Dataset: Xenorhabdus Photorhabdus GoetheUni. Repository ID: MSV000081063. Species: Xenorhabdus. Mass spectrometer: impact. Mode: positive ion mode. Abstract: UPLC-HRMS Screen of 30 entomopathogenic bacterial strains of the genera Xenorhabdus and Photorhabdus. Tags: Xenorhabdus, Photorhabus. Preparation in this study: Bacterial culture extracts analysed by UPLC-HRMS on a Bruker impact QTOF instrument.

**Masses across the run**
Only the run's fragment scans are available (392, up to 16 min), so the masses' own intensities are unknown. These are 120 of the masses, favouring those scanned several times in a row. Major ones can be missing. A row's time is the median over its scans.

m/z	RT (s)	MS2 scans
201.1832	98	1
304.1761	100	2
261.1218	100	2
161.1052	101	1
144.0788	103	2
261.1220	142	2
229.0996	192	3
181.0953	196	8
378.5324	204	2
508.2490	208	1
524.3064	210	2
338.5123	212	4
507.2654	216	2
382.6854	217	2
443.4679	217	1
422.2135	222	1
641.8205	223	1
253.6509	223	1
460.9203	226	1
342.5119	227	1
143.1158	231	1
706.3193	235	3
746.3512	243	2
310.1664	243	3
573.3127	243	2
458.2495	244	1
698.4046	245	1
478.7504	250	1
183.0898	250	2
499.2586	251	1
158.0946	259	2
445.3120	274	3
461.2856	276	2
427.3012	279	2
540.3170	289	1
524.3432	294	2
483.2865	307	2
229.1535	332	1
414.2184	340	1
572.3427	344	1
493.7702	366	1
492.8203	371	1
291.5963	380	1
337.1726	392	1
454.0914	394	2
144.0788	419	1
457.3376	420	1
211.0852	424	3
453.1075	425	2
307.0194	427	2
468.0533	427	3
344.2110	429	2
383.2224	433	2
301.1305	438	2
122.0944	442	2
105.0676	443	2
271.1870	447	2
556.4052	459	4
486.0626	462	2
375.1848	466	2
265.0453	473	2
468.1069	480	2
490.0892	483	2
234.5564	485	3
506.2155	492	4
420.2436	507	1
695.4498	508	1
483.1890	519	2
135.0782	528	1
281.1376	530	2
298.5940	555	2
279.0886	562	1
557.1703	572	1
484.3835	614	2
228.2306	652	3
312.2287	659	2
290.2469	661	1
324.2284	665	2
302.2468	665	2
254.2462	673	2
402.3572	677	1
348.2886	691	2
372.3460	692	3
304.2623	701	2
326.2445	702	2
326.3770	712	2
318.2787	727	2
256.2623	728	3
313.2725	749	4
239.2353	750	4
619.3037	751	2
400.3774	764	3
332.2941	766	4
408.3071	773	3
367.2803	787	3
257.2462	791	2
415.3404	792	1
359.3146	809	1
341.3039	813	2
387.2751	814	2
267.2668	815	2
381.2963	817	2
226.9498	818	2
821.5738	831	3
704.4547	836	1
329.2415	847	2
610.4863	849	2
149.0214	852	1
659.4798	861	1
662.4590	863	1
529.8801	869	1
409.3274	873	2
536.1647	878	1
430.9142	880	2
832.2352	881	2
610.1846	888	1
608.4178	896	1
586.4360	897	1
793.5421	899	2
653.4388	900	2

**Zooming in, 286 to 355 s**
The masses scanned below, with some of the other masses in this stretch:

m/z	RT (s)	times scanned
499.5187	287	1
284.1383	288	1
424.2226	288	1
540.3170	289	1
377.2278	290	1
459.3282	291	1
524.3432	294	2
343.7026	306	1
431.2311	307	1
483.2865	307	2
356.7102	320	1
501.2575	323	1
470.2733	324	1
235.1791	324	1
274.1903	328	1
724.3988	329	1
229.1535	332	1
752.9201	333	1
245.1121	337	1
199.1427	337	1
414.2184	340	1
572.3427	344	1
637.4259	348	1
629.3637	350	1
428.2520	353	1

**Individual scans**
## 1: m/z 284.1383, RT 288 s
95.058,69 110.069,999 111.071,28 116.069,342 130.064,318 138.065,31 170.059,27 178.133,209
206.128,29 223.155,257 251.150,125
Likely cyclo(L-Trp-L-Pro), O=C1NC(Cc2c[nH]c3ccccc23)C(=O)N2CCCC12 or a close isomer (C16H17N3O2, [M+H]+).
Peak assignments: m/z 130.064 C9H8N+ | m/z 116.069 C5H10NO2+ | m/z 110.069 C5H8N3+ | m/z 95.058 C5H7N2+

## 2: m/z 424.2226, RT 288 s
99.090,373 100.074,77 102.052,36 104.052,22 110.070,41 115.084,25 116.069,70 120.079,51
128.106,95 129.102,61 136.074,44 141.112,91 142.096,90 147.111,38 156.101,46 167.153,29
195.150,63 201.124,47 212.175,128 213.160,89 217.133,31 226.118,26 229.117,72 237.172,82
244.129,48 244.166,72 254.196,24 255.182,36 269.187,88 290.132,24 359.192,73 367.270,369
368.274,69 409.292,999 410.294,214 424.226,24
By mass alone: 116.069 C5H10NO2+, 99.090 C5H11N2+. Formula: undetermined. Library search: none.

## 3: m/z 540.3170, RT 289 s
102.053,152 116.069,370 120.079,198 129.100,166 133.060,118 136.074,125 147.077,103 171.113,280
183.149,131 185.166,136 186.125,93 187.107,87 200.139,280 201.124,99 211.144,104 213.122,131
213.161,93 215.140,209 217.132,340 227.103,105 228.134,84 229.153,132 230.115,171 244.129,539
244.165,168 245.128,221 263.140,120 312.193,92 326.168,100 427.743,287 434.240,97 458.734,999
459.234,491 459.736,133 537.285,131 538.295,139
By mass alone: 116.069 C5H10NO2+, 102.053 C4H8NO2+. Formula: undetermined. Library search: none.

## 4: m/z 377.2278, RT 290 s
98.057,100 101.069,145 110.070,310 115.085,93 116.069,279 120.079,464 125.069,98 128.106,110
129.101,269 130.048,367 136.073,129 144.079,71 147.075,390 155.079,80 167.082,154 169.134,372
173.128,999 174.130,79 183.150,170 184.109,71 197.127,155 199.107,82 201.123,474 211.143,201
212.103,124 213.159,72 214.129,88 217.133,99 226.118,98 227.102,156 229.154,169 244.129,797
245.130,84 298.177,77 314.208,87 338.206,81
By mass alone: 169.134 C9H17N2O+, 116.069 C5H10NO2+, 115.085 C5H11N2O+, 101.069 C4H9N2O+. Formula: undetermined. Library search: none.

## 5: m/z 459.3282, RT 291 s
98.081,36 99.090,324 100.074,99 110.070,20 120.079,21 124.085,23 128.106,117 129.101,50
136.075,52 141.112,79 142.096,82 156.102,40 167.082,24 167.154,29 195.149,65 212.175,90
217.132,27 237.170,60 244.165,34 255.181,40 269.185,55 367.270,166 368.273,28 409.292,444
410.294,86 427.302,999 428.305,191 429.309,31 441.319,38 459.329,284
Neutral losses: CH4O to 427.302. By mass alone: 99.090 C5H11N2+. Formula candidates: C21H43N6O5+, score 0.13. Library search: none.

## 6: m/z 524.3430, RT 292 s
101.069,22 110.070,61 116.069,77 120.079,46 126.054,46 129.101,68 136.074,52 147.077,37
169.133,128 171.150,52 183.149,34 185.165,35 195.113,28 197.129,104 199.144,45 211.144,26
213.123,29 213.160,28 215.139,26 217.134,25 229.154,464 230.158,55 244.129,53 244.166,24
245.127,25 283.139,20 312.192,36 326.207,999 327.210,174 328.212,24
Ion C26H46N5O6+, likely [M+H]+ of C26H45N5O6; structure open. Class: Polypeptides.
Structure candidates for C26H45N5O6 [M+H]+, most likely first: 13% CC(C)CC(NC(=O)C1CCCN1C(=O)C1CCCN1C(=O)C(NC(=O)C(N)C(C)C)C(C)C)C(=O)O (in silico) | 5% CCC(C)C(NC(=O)C1CCCN1C(=O)C1CCCN1C(=O)C(NC(=O)C(N)C(C)C)C(C)C)C(=O)O (in silico) | 82% something else
Peak assignments: m/z 326.207 C16H28N3O4+ | m/z 169.133 C9H17N2O+ | m/z 136.074 C8H10NO+ | m/z 129.101 C6H13N2O+ | m/z 126.054 C6H8NO2+ | m/z 120.079 C8H10N+ | m/z 116.069 C5H10NO2+ | m/z 110.070 C5H8N3+

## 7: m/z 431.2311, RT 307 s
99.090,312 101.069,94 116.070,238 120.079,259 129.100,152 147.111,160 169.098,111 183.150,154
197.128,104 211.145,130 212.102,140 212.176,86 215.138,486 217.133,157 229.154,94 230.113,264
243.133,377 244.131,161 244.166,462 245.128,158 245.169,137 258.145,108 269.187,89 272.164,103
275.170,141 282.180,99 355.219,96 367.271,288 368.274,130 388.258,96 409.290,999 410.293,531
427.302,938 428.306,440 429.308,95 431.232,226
By mass alone: 116.070 C5H10NO2+, 101.069 C4H9N2O+, 99.090 C5H11N2+. Formula: undetermined. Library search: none.

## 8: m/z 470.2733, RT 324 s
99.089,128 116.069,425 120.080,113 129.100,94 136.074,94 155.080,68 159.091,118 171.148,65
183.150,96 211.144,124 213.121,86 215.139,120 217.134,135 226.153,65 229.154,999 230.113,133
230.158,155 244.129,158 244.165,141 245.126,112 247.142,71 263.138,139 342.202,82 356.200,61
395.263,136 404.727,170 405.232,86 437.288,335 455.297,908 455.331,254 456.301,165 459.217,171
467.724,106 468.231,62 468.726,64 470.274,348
By mass alone: 120.080 C8H10N+, 116.069 C5H10NO2+, 99.089 C5H11N2+. Formula: undetermined. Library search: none.

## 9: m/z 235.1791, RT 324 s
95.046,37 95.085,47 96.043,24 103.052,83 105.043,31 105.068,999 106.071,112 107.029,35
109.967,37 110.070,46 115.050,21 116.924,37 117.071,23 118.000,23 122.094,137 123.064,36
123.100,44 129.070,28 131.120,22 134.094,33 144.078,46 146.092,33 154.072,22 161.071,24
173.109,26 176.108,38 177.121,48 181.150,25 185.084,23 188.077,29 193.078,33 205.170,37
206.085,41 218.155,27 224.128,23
Best ion formula, uncertain: C14H23N2O+.
Peak assignments: m/z 122.094 C8H12N+ | m/z 105.068 C8H9+ | m/z 103.052 C8H7+ | m/z 95.085 C7H11+

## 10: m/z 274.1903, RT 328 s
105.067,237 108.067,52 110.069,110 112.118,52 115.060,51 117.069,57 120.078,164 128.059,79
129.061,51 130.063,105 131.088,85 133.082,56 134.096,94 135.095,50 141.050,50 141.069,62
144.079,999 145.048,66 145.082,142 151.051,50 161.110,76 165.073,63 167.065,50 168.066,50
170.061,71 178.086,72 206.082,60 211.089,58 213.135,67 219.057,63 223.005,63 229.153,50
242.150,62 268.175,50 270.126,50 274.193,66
Formula candidates: C16H24N3O+, score 0.30. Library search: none.

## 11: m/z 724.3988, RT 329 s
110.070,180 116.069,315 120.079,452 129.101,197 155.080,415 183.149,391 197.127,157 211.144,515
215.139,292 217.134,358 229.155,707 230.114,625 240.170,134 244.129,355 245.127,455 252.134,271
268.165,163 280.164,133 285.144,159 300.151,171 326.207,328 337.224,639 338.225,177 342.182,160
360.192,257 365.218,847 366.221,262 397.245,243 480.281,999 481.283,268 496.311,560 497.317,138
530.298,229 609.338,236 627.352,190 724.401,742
By mass alone: 116.069 C5H10NO2+. Formula candidates: C34H63NO13P+, score 0.30. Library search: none.

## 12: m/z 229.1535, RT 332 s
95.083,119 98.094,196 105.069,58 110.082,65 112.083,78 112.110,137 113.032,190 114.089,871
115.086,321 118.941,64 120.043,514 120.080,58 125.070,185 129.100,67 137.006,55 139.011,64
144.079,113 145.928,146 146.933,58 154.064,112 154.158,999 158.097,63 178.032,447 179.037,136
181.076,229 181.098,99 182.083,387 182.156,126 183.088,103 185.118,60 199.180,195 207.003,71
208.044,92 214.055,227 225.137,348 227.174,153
The ion is C11H21N2O3+. A better scan would help confirm this.
Peak assignments: m/z 158.097 C11H12N+ | m/z 154.158 C10H20N+ (loss of CHNO3) | m/z 144.079 C10H10N+ | m/z 129.100 C6H13N2O+ | m/z 125.070 C6H9N2O+ | m/z 120.080 C8H10N+ | m/z 120.043 C7H6NO+ | m/z 115.086 C5H11N2O+ | m/z 114.089 C6H12NO+ | m/z 113.032 C4H5N2O2+ | m/z 112.110 C7H14N+ | m/z 105.069 C8H9+ | m/z 98.094 C6H12N+ | m/z 95.083 C7H11+

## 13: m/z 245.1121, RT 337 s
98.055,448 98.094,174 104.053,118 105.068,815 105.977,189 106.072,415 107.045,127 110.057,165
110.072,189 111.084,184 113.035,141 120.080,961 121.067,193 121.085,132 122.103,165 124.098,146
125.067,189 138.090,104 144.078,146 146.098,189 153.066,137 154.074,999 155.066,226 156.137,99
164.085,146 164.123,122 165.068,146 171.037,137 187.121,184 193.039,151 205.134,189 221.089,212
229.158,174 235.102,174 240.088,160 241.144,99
Best ion formula, uncertain: C10H17N2O5+. This spectrum alone may not be enough to confirm it.

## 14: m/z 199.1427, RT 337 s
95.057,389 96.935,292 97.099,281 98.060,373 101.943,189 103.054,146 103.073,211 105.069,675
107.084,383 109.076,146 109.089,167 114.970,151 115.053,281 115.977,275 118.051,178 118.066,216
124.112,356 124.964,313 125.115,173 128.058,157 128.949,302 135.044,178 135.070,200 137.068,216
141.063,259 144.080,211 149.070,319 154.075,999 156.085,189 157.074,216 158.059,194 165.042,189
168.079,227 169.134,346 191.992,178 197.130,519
Best ion formula, uncertain: C10H19N2O2+. This spectrum alone may not be enough to confirm it.

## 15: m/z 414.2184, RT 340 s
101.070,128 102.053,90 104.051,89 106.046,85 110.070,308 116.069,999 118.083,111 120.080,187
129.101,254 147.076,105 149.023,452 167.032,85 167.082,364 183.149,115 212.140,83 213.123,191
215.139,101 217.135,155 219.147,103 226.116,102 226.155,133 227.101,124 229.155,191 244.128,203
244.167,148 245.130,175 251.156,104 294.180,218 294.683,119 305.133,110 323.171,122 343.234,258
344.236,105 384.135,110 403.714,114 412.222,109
By mass alone: 116.069 C5H10NO2+, 102.053 C4H8NO2+, 101.070 C4H9N2O+. Formula candidates: C23H32N3O2S+, score 0.21. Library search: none.

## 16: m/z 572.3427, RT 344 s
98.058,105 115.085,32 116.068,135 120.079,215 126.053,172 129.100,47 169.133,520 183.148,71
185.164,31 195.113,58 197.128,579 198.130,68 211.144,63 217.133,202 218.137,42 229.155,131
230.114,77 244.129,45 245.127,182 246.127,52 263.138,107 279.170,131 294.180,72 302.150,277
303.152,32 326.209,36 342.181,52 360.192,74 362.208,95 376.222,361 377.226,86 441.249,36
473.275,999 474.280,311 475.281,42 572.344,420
Tentatively CC(C)CC(NC(=O)C(Cc1ccccc1)NC(=O)C1CCCN1C(=O)C1CCCN1C(=O)C(N)C(C)C)C(=O)O or a related isomer (C30H45N5O6, [M+H]+).
Peak assignments: m/z 572.344 C30H46N5O6+ (precursor) | m/z 473.275 C25H37N4O5+ (loss of C5H9NO) | m/z 360.192 C19H26N3O4+ | m/z 342.181 C19H24N3O3+ | m/z 245.127 C14H17N2O2+ | m/z 217.133 C13H17N2O+ | m/z 197.128 C10H17N2O2+ | m/z 195.113 C10H15N2O2+ | m/z 183.148 C10H19N2O+ | m/z 169.133 C9H17N2O+ | m/z 129.100 C6H13N2O+ | m/z 126.053 C6H8NO2+ | m/z 120.079 C8H10N+ | m/z 98.058 C5H8NO+

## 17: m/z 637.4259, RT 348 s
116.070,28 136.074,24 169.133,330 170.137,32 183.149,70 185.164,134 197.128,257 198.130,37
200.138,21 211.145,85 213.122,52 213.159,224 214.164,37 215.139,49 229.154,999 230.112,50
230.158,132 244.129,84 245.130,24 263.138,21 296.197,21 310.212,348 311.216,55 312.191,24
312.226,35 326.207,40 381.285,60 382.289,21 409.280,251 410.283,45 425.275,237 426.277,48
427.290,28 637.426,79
Ion C32H57N6O7+, likely [M+H]+ of C32H56N6O7; structure open.
Peak assignments: m/z 637.426 C32H57N6O7+ (precursor) | m/z 425.275 C21H37N4O5+ | m/z 409.280 C21H37N4O4+ | m/z 230.112 C9H16N3O4+ | m/z 213.159 C11H21N2O2+ | m/z 213.122 C10H17N2O3+ | m/z 211.145 C16H19+ | m/z 197.128 C10H17N2O2+ | m/z 185.164 C10H21N2O+ | m/z 183.149 C10H19N2O+ | m/z 169.133 C9H17N2O+

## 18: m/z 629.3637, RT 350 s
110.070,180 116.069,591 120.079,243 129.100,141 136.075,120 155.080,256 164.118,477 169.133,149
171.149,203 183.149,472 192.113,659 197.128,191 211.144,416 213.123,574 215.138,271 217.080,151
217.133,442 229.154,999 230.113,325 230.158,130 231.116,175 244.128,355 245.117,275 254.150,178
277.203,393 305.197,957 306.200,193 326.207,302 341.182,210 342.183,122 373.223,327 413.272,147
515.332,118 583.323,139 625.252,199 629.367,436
Tentatively CCC(C)C(NC(=O)C1CCCN1C(=O)C(Cc1ccccc1)NC(=O)C1CCCN1C(=O)CN)C(=O)NC(C(=O)O)C(C)C or a related isomer (C32H48N6O7, [M+H]+). Class: Polypeptides. A better scan would help confirm this.
Structure candidates for C32H48N6O7 [M+H]+, most likely first: 34% CCC(C)C(NC(=O)C1CCCN1C(=O)C(Cc1ccccc1)NC(=O)C1CCCN1C(=O)CN)C(=O)NC(C(=O)O)C(C)C | 6% CC(C)CC(NC(=O)C1CCCN1C(=O)C(Cc1ccccc1)NC(=O)C1CCCN1C(=O)CN)C(=O)NC(C(=O)O)C(C)C (in silico) | 60% something else
Peak assignments: m/z 629.367 C32H49N6O7+ (precursor) | m/z 583.323 C30H43N6O6+ (loss of C2H6O) | m/z 342.183 C24H24NO+ | m/z 244.128 C10H18N3O4+ | m/z 217.133 C13H17N2O+ | m/z 215.138 C10H19N2O3+ | m/z 197.128 C10H17N2O2+ | m/z 183.149 C10H19N2O+ | m/z 171.149 C9H19N2O+ | m/z 169.133 C9H17N2O+ | m/z 155.080 C7H11N2O2+ | m/z 136.075 C8H10NO+ | m/z 129.100 C6H13N2O+ | m/z 120.079 C8H10N+ | m/z 116.069 C5H10NO2+ | m/z 110.070 C5H8N3+

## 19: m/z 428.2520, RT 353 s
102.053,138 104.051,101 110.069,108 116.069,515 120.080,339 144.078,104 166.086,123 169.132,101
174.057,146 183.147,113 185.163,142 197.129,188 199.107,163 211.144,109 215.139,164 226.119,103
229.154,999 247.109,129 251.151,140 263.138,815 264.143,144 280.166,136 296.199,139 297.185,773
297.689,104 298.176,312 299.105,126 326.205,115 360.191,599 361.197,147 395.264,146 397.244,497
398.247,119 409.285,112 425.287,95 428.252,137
Best ion formula, uncertain: C19H34N5O6+. This spectrum alone may not be enough to confirm it.
Peak assignments: m/z 326.205 C16H28N3O4+ | m/z 263.138 C14H19N2O3+ | m/z 251.151 C17H19N2+ | m/z 199.107 C9H15N2O3+ | m/z 197.129 C15H17+ | m/z 185.163 C10H21N2O+ | m/z 183.147 C10H19N2O+ | m/z 169.132 C9H17N2O+ | m/z 166.086 C9H12NO2+ | m/z 144.078 C10H10N+ | m/z 120.080 C8H10N+ | m/z 116.069 C5H10NO2+ | m/z 110.069 C5H8N3+ | m/z 102.053 C4H8NO2+

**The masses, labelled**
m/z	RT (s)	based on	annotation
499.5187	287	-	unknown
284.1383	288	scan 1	likely cyclo(L-Trp-L-Pro) or an isomer, C16H17N3O2 [M+H]+
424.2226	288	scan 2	unknown
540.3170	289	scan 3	unknown
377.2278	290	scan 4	unknown
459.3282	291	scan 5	unknown
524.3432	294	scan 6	probably C26H45N5O6 [M+H]+
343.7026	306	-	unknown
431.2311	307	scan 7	unknown
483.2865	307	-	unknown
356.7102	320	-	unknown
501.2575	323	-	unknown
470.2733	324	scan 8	unknown
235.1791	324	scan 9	tentatively C14H23N2O+
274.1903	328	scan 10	unknown
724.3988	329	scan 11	unknown
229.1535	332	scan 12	probably C11H21N2O3+
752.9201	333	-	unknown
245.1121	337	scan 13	tentatively C10H17N2O5+
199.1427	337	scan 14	tentatively C10H19N2O2+
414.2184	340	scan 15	unknown
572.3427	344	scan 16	tentatively CC(C)CC(NC(=O)C(Cc1ccccc1)NC(=O)C1CCCN1C(=O)C1CCCN1C(=O)C(N)C(C)C)C(=O)O or an isomer, C30H45N5O6 [M+H]+
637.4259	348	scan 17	probably C32H56N6O7 [M+H]+
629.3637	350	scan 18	tentatively CCC(C)C(NC(=O)C1CCCN1C(=O)C(Cc1ccccc1)NC(=O)C1CCCN1C(=O)CN)C(=O)NC(C(=O)O)C(C)C or an isomer, C32H48N6O7 [M+H]+
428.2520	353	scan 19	tentatively C19H34N5O6+